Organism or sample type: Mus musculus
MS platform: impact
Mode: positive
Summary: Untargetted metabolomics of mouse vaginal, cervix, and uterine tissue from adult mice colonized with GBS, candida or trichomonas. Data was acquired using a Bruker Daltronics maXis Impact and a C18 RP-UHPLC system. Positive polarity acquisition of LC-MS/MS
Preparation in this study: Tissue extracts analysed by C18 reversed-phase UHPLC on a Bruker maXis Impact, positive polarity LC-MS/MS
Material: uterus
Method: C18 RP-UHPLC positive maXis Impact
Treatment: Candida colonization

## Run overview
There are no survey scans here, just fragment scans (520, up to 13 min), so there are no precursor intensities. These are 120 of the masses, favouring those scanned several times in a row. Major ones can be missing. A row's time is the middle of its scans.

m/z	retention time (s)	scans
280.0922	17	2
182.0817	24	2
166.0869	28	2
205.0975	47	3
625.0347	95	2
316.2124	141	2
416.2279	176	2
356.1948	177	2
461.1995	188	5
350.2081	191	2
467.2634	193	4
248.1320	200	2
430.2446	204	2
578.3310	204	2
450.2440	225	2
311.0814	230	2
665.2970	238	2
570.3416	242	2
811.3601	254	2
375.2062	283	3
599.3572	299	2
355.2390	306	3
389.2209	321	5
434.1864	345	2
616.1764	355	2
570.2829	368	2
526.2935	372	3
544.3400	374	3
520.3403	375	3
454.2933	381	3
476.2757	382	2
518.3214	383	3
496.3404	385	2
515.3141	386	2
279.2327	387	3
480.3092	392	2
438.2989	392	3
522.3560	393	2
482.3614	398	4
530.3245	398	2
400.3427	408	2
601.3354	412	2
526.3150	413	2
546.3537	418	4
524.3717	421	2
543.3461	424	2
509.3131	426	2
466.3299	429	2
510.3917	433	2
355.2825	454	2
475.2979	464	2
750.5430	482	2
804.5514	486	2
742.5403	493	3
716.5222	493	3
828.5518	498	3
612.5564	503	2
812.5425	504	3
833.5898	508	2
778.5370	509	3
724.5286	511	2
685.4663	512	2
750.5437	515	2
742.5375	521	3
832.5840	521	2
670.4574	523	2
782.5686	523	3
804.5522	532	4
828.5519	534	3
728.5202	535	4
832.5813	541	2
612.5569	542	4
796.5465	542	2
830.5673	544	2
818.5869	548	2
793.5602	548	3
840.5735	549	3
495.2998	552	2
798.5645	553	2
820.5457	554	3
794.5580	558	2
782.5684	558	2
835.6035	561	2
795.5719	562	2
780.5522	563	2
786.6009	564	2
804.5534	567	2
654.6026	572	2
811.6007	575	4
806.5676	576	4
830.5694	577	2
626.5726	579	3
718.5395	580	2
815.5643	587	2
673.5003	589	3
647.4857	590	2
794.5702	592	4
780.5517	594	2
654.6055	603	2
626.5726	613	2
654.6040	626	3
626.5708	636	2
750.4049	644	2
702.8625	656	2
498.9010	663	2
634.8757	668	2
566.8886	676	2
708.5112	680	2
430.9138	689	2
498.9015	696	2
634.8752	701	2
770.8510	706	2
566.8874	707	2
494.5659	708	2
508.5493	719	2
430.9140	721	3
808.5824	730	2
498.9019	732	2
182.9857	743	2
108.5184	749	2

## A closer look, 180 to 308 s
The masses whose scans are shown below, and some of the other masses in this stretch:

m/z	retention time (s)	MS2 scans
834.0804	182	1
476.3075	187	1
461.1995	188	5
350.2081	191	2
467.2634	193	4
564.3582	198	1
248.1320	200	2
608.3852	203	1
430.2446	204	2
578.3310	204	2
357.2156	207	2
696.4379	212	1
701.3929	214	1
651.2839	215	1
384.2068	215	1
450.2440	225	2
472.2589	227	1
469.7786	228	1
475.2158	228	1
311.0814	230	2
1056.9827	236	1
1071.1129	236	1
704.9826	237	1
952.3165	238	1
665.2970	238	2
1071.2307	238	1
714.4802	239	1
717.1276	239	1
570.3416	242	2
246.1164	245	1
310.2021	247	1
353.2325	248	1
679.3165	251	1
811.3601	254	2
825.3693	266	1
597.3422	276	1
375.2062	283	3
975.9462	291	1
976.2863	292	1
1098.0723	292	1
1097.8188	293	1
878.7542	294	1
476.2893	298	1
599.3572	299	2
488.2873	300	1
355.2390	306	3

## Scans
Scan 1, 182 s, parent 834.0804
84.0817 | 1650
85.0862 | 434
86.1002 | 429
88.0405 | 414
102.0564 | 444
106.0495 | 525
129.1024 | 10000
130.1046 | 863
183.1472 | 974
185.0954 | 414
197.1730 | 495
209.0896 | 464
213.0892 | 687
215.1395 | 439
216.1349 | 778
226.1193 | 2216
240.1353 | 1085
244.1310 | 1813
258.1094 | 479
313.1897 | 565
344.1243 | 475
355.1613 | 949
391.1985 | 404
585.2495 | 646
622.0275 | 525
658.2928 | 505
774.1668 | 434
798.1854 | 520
By mass alone: 106.0495 C3H8NO3+, 84.0817 C5H10N+.

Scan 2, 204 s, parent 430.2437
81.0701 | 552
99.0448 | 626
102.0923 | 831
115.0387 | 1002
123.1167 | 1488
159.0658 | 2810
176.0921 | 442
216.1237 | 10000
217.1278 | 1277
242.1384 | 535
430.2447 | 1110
[M+H]+ of C21H35NO8, probably COC(=O)CCC(=O)OCCN1C(C)(C)CC(OC(=O)CCC(=O)OC)CC1(C)C. Confidence 0.78.
Peak formulas, by exact mass:
- 430.2447 C21H36NO8+ (precursor)
- 242.1384 C12H20NO4+
- 216.1237 C10H18NO4+
- 176.0921 C7H14NO4+
- 159.0658 C7H11O4+ (*CCOC(=O)CCC(=O)OC)
- 123.1167 C9H15+
- 115.0387 C5H7O3+ (*C(=O)CCC(=O)OC)
- 102.0923 C5H12NO+
- 99.0448 C5H7O2+
- 81.0701 C6H9+
Candidates for C21H35NO8 [M+H]+, with the chance of each:
- 78% COC(=O)CCC(=O)OCCN1C(C)(C)CC(OC(=O)CCC(=O)OC)CC1(C)C
- 22% other

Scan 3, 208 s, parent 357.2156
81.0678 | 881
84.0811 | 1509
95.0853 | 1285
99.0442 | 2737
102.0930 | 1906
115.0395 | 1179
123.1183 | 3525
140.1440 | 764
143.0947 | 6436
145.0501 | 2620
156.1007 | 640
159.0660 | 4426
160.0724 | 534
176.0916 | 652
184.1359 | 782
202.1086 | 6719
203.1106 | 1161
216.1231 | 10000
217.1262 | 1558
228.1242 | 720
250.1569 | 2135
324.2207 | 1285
Reads as magnesium adduct ion (MgC17H34N2O2Cl+). Confidence 0.51.

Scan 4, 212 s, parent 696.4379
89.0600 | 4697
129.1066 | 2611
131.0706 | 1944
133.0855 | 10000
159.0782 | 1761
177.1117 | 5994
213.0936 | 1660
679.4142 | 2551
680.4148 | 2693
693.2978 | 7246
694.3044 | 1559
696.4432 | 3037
[M+NH4]+ of C30H62O16, probably HO-PEG15-OH, OCCOCCOCCOCCOCCOCCOCCOCCOCCOCCOCCOCCOCCOCCOCCO. Confidence 0.79.
Peak formulas, by exact mass:
- 696.4432 C30H66NO16+ (precursor)
- 679.4142 C30H63O16+
- 177.1117 C8H17O4+ (*CCOCCOCCOCCO)
- 133.0855 C6H13O3+ (*CCOCCOCCO)
- 131.0706 C6H11O3+
- 89.0600 C4H9O2+ (*CCOCCO)
Candidates for C30H62O16 [M+NH4]+, with the chance of each:
- 79% HO-PEG15-OH, OCCOCCOCCOCCOCCOCCOCCOCCOCCOCCOCCOCCOCCOCCOCCO
- 21% other

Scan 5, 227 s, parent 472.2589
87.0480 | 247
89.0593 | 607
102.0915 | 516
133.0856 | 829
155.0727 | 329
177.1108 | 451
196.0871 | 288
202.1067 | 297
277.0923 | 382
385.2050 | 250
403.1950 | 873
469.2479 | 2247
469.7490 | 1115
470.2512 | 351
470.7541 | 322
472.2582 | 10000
By mass alone: 102.0915 C5H12NO+, 89.0593 C4H9O2+.

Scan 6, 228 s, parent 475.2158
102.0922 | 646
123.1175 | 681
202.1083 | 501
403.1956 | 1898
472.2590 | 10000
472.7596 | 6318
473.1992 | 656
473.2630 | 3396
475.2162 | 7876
By mass alone: 123.1175 C9H15+, 102.0922 C5H12NO+.

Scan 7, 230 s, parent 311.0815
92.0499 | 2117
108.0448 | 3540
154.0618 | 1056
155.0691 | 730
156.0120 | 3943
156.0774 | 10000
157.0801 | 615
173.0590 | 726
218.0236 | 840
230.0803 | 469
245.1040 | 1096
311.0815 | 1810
[M+H]+ of C12H14N4O4S, probably Sulfadimethoxine, COc1cc(NS(=O)(=O)c2ccc(N)cc2)nc(OC)n1. Confidence 0.79. Class: Benzene and substituted derivatives.
Peak formulas, by exact mass:
- 311.0815 C12H15N4O4S+ (precursor)
- 245.1040 C12H13N4O2+
- 218.0236 C6H8N3O4S+ (*S(=O)(=O)Nc1cc(OC)nc(OC)n1)
- 156.0774 C6H10N3O2+ (*Nc1cc(OC)nc(OC)n1)
- 156.0120 C6H6NO2S+ (*S(=O)(=O)c1ccc(N)cc1)
- 154.0618 C6H8N3O2+ (*Nc1cc(OC)nc(OC)n1)
- 108.0448 C6H6NO+
- 92.0499 C6H6N+ (*c1ccc(N)cc1)
Candidates for C12H14N4O4S [M+H]+, with the chance of each:
- 79% Sulfadimethoxine, COc1cc(NS(=O)(=O)c2ccc(N)cc2)nc(OC)n1
- 9% sulphamoprine, COc1cc(OC)nc(NS(=O)(=O)c2ccc(N)cc2)n1
- 5% Sulfadoxine, COc1ncnc(NS(=O)(=O)c2ccc(N)cc2)c1OC
- 7% other

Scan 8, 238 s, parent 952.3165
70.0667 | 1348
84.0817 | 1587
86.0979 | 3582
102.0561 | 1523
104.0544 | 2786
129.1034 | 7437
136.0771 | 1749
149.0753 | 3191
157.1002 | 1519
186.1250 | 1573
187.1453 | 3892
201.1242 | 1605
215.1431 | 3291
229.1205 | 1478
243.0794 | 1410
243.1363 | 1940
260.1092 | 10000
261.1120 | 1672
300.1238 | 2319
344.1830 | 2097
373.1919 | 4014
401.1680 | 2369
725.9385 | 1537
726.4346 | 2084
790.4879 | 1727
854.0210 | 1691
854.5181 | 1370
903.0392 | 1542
By mass alone: 129.1034 C6H13N2O+, 84.0817 C5H10N+.

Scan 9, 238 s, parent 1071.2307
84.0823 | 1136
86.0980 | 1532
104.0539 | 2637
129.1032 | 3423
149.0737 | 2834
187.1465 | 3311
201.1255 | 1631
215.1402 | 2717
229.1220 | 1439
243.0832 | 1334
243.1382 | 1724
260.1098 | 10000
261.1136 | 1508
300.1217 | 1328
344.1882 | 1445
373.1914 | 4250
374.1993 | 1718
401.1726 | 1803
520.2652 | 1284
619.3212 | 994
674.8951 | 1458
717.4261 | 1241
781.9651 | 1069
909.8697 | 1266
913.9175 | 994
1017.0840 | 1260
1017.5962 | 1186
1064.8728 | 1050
By mass alone: 129.1032 C6H13N2O+.

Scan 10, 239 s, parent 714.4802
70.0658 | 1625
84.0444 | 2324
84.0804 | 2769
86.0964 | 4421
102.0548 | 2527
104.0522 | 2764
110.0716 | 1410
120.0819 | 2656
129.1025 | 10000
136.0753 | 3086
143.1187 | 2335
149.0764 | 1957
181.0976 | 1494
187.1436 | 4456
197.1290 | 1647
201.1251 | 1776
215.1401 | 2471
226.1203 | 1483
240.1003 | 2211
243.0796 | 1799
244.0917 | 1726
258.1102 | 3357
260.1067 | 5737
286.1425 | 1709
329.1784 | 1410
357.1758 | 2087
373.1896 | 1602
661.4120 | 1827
By mass alone: 143.1187 C7H15N2O+, 129.1025 C6H13N2O+, 120.0819 C8H10N+, 110.0716 C5H8N3+, 102.0548 C4H8NO2+, 86.0964 C5H12N+, 84.0804 C5H10N+, 84.0444 C4H6NO+, 70.0658 C4H8N+.

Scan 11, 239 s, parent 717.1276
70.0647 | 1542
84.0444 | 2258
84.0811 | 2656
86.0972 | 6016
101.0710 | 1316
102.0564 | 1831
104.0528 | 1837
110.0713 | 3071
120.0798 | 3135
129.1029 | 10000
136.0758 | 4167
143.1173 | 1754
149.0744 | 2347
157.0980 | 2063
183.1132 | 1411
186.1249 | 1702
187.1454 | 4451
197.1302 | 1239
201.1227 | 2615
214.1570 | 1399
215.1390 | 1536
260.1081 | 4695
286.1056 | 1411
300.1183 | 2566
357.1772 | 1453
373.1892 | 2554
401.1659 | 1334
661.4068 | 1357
By mass alone: 157.0980 C7H13N2O2+, 129.1029 C6H13N2O+, 110.0713 C5H8N3+, 101.0710 C4H9N2O+, 86.0972 C5H12N+, 84.0811 C5H10N+, 84.0444 C4H6NO+, 70.0647 C4H8N+.

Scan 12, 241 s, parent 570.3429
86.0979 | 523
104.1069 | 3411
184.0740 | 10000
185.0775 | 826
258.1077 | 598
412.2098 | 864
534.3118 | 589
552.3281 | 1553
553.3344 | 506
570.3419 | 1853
Tentatively the lipid LPC 18:1;O3 (C26H52NO10P, [M+H]+). Confidence 0.93.
Peak formulas, by exact mass:
- 570.3419 C26H53NO10P+ (precursor)
- 412.2098 C17H35NO8P+
- 104.1069 C5H14NO+

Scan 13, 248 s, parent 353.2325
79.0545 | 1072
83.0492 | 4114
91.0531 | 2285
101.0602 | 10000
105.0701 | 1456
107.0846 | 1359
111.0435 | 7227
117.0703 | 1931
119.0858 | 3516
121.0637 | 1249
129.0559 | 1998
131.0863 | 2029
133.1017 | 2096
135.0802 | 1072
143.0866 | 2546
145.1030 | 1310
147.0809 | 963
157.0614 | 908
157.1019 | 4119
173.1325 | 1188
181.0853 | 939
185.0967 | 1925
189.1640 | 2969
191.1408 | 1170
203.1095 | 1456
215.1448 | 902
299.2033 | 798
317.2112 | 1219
Tentatively PGI2, CCCCCC(O)C=CC1C(O)CC2OC(=CCCCC(=O)O)CC21 or a related isomer (C20H32O5, [M+H]+). Confidence 0.52.
Peak formulas, by exact mass:
- 317.2112 C20H29O3+
- 189.1640 C14H21+
- 185.0967 C13H13O+
- 173.1325 C13H17+
- 157.1019 C12H13+
- 147.0809 C10H11O+
- 143.0866 C11H11+
- 135.0802 C9H11O+
- 133.1017 C10H13+
- 131.0863 C10H11+
- 129.0559 C6H9O3+
- 119.0858 C9H11+
- 117.0703 C9H9+
- 111.0435 C6H7O2+
- 105.0701 C8H9+
- 101.0602 C5H9O2+
- 83.0492 C5H7O+
- 79.0545 C6H7+

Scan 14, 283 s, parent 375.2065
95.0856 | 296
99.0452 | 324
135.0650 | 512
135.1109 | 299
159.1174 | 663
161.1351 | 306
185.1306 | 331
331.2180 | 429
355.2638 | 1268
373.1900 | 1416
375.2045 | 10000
Precursor loses CO2 to 331.2180. By mass alone: 159.1174 C12H15+, 95.0856 C7H11+.

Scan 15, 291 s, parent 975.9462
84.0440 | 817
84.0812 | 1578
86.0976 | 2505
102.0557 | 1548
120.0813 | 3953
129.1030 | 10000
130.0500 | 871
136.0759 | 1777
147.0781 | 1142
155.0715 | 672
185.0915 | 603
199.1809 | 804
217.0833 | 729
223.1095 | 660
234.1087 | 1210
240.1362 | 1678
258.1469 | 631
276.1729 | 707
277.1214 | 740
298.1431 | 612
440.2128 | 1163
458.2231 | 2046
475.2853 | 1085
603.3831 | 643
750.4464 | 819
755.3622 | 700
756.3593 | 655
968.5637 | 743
By mass alone: 130.0500 C5H8NO3+, 129.1030 C6H13N2O+, 120.0813 C8H10N+, 102.0557 C4H8NO2+, 84.0812 C5H10N+, 84.0440 C4H6NO+.

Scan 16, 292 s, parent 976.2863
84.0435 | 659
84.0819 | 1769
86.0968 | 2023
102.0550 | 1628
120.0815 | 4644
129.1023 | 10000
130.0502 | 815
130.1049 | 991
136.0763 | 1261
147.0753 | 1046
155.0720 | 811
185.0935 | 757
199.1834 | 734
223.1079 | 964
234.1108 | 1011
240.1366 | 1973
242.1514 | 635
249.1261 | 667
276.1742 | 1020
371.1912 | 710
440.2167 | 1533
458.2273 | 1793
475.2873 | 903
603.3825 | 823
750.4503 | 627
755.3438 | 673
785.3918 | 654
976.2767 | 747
By mass alone: 136.0763 C8H10NO+, 130.0502 C5H8NO3+, 120.0815 C8H10N+, 102.0550 C4H8NO2+, 86.0968 C5H12N+.

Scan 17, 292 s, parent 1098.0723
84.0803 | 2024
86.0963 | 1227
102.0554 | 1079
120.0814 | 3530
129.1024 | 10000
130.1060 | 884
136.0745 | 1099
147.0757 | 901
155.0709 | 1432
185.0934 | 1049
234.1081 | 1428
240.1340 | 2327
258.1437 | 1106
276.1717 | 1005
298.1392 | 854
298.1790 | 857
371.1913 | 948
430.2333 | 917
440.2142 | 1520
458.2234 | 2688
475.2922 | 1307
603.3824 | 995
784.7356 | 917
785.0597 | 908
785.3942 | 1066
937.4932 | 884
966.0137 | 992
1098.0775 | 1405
By mass alone: 155.0709 C8H11O3+, 120.0814 C8H10N+, 102.0554 C4H8NO2+, 86.0963 C5H12N+, 84.0803 C5H10N+.

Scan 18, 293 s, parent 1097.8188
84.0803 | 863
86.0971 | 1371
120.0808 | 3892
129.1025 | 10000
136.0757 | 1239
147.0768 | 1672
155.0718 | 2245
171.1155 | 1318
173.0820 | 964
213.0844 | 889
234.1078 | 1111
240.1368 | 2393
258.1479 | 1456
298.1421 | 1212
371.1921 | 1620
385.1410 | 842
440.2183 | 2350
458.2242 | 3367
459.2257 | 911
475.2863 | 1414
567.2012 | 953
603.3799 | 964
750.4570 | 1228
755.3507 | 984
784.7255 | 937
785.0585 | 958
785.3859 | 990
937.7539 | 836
By mass alone: 147.0768 C5H11N2O3+, 129.1025 C6H13N2O+, 120.0808 C8H10N+, 86.0971 C5H12N+, 84.0803 C5H10N+.

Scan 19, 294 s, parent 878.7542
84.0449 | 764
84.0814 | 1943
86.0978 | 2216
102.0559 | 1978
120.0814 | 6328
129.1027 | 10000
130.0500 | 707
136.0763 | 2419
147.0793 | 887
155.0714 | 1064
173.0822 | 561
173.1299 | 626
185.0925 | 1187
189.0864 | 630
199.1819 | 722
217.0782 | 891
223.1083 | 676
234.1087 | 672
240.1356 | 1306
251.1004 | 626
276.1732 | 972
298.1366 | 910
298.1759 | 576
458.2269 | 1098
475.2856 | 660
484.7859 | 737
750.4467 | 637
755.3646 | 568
By mass alone: 155.0714 C8H11O3+, 136.0763 C8H10NO+, 130.0500 C5H8NO3+, 129.1027 C6H13N2O+, 120.0814 C8H10N+, 102.0559 C4H8NO2+, 84.0814 C5H10N+, 84.0449 C4H6NO+.

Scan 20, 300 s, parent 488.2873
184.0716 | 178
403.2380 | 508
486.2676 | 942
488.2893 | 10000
Tentative composition C28H39N3NaO3+. This scan alone may not settle the call.

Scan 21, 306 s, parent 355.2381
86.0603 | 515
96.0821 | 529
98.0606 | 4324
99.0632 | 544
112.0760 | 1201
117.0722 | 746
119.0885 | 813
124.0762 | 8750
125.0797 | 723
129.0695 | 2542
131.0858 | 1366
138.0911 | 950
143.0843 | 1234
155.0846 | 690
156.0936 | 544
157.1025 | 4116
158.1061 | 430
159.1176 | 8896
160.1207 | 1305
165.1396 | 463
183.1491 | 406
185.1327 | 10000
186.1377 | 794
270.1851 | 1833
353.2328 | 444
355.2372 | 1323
Tentative composition C22H31N2O2+. Confidence 0.77.
Peak formulas, by exact mass:
- 270.1851 C18H24NO+
- 185.1327 C14H17+
- 183.1491 C10H19N2O+
- 165.1396 C10H17N2+
- 159.1176 C12H15+
- 157.1025 C12H13+
- 138.0911 C8H12NO+
- 131.0858 C10H11+
- 129.0695 C10H9+
- 124.0762 C7H10NO+
- 112.0760 C6H10NO+
- 98.0606 C5H8NO+
- 86.0603 C4H8NO+

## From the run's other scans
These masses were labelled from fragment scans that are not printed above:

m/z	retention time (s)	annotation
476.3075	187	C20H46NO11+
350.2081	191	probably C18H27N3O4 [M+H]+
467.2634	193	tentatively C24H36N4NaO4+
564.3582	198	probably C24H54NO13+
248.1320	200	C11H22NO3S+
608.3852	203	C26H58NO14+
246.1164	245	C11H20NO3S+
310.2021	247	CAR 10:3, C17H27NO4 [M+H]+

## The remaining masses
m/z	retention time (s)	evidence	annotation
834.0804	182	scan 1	no label
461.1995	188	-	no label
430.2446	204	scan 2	likely COC(=O)CCC(=O)OCCN1C(C)(C)CC(OC(=O)CCC(=O)OC)CC1(C)C, C21H35NO8 [M+H]+, usually a lab contaminant
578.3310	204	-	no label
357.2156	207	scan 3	probably a magnesium adduct ion
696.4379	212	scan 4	likely HO-PEG15-OH, C30H62O16 [M+NH4]+, usually a lab contaminant
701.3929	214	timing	probably [M+Na]+ of the molecule that gives 696.4379 (likely HO-PEG15-OH), usually a lab contaminant
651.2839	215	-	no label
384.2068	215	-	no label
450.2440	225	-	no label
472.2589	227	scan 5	no label
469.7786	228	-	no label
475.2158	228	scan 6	no label
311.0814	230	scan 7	likely Sulfadimethoxine, C12H14N4O4S [M+H]+, often an added standard
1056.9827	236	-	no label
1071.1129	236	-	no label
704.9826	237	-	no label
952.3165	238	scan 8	no label
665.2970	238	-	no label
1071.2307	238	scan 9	no label
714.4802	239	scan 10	no label
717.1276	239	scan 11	no label
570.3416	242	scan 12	tentatively LPC 18:1;O3, C26H52NO10P [M+H]+
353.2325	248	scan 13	tentatively PGI2 or an isomer, C20H32O5 [M+H]+
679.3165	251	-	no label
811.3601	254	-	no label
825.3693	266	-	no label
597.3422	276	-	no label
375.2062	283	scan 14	no label
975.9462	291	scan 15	no label
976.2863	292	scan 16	no label
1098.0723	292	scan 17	no label
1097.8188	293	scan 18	no label
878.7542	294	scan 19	no label
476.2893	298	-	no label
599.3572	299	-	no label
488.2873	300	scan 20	tentatively C28H39N3NaO3+
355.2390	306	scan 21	tentatively C22H31N2O2+

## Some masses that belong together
- At 212 s, 2 masses probably come from one molecule, likely HO-PEG15-OH (C30H62O16), usually a lab contaminant: 696.4379 [M+NH4]+ and 701.3929 [M+Na]+.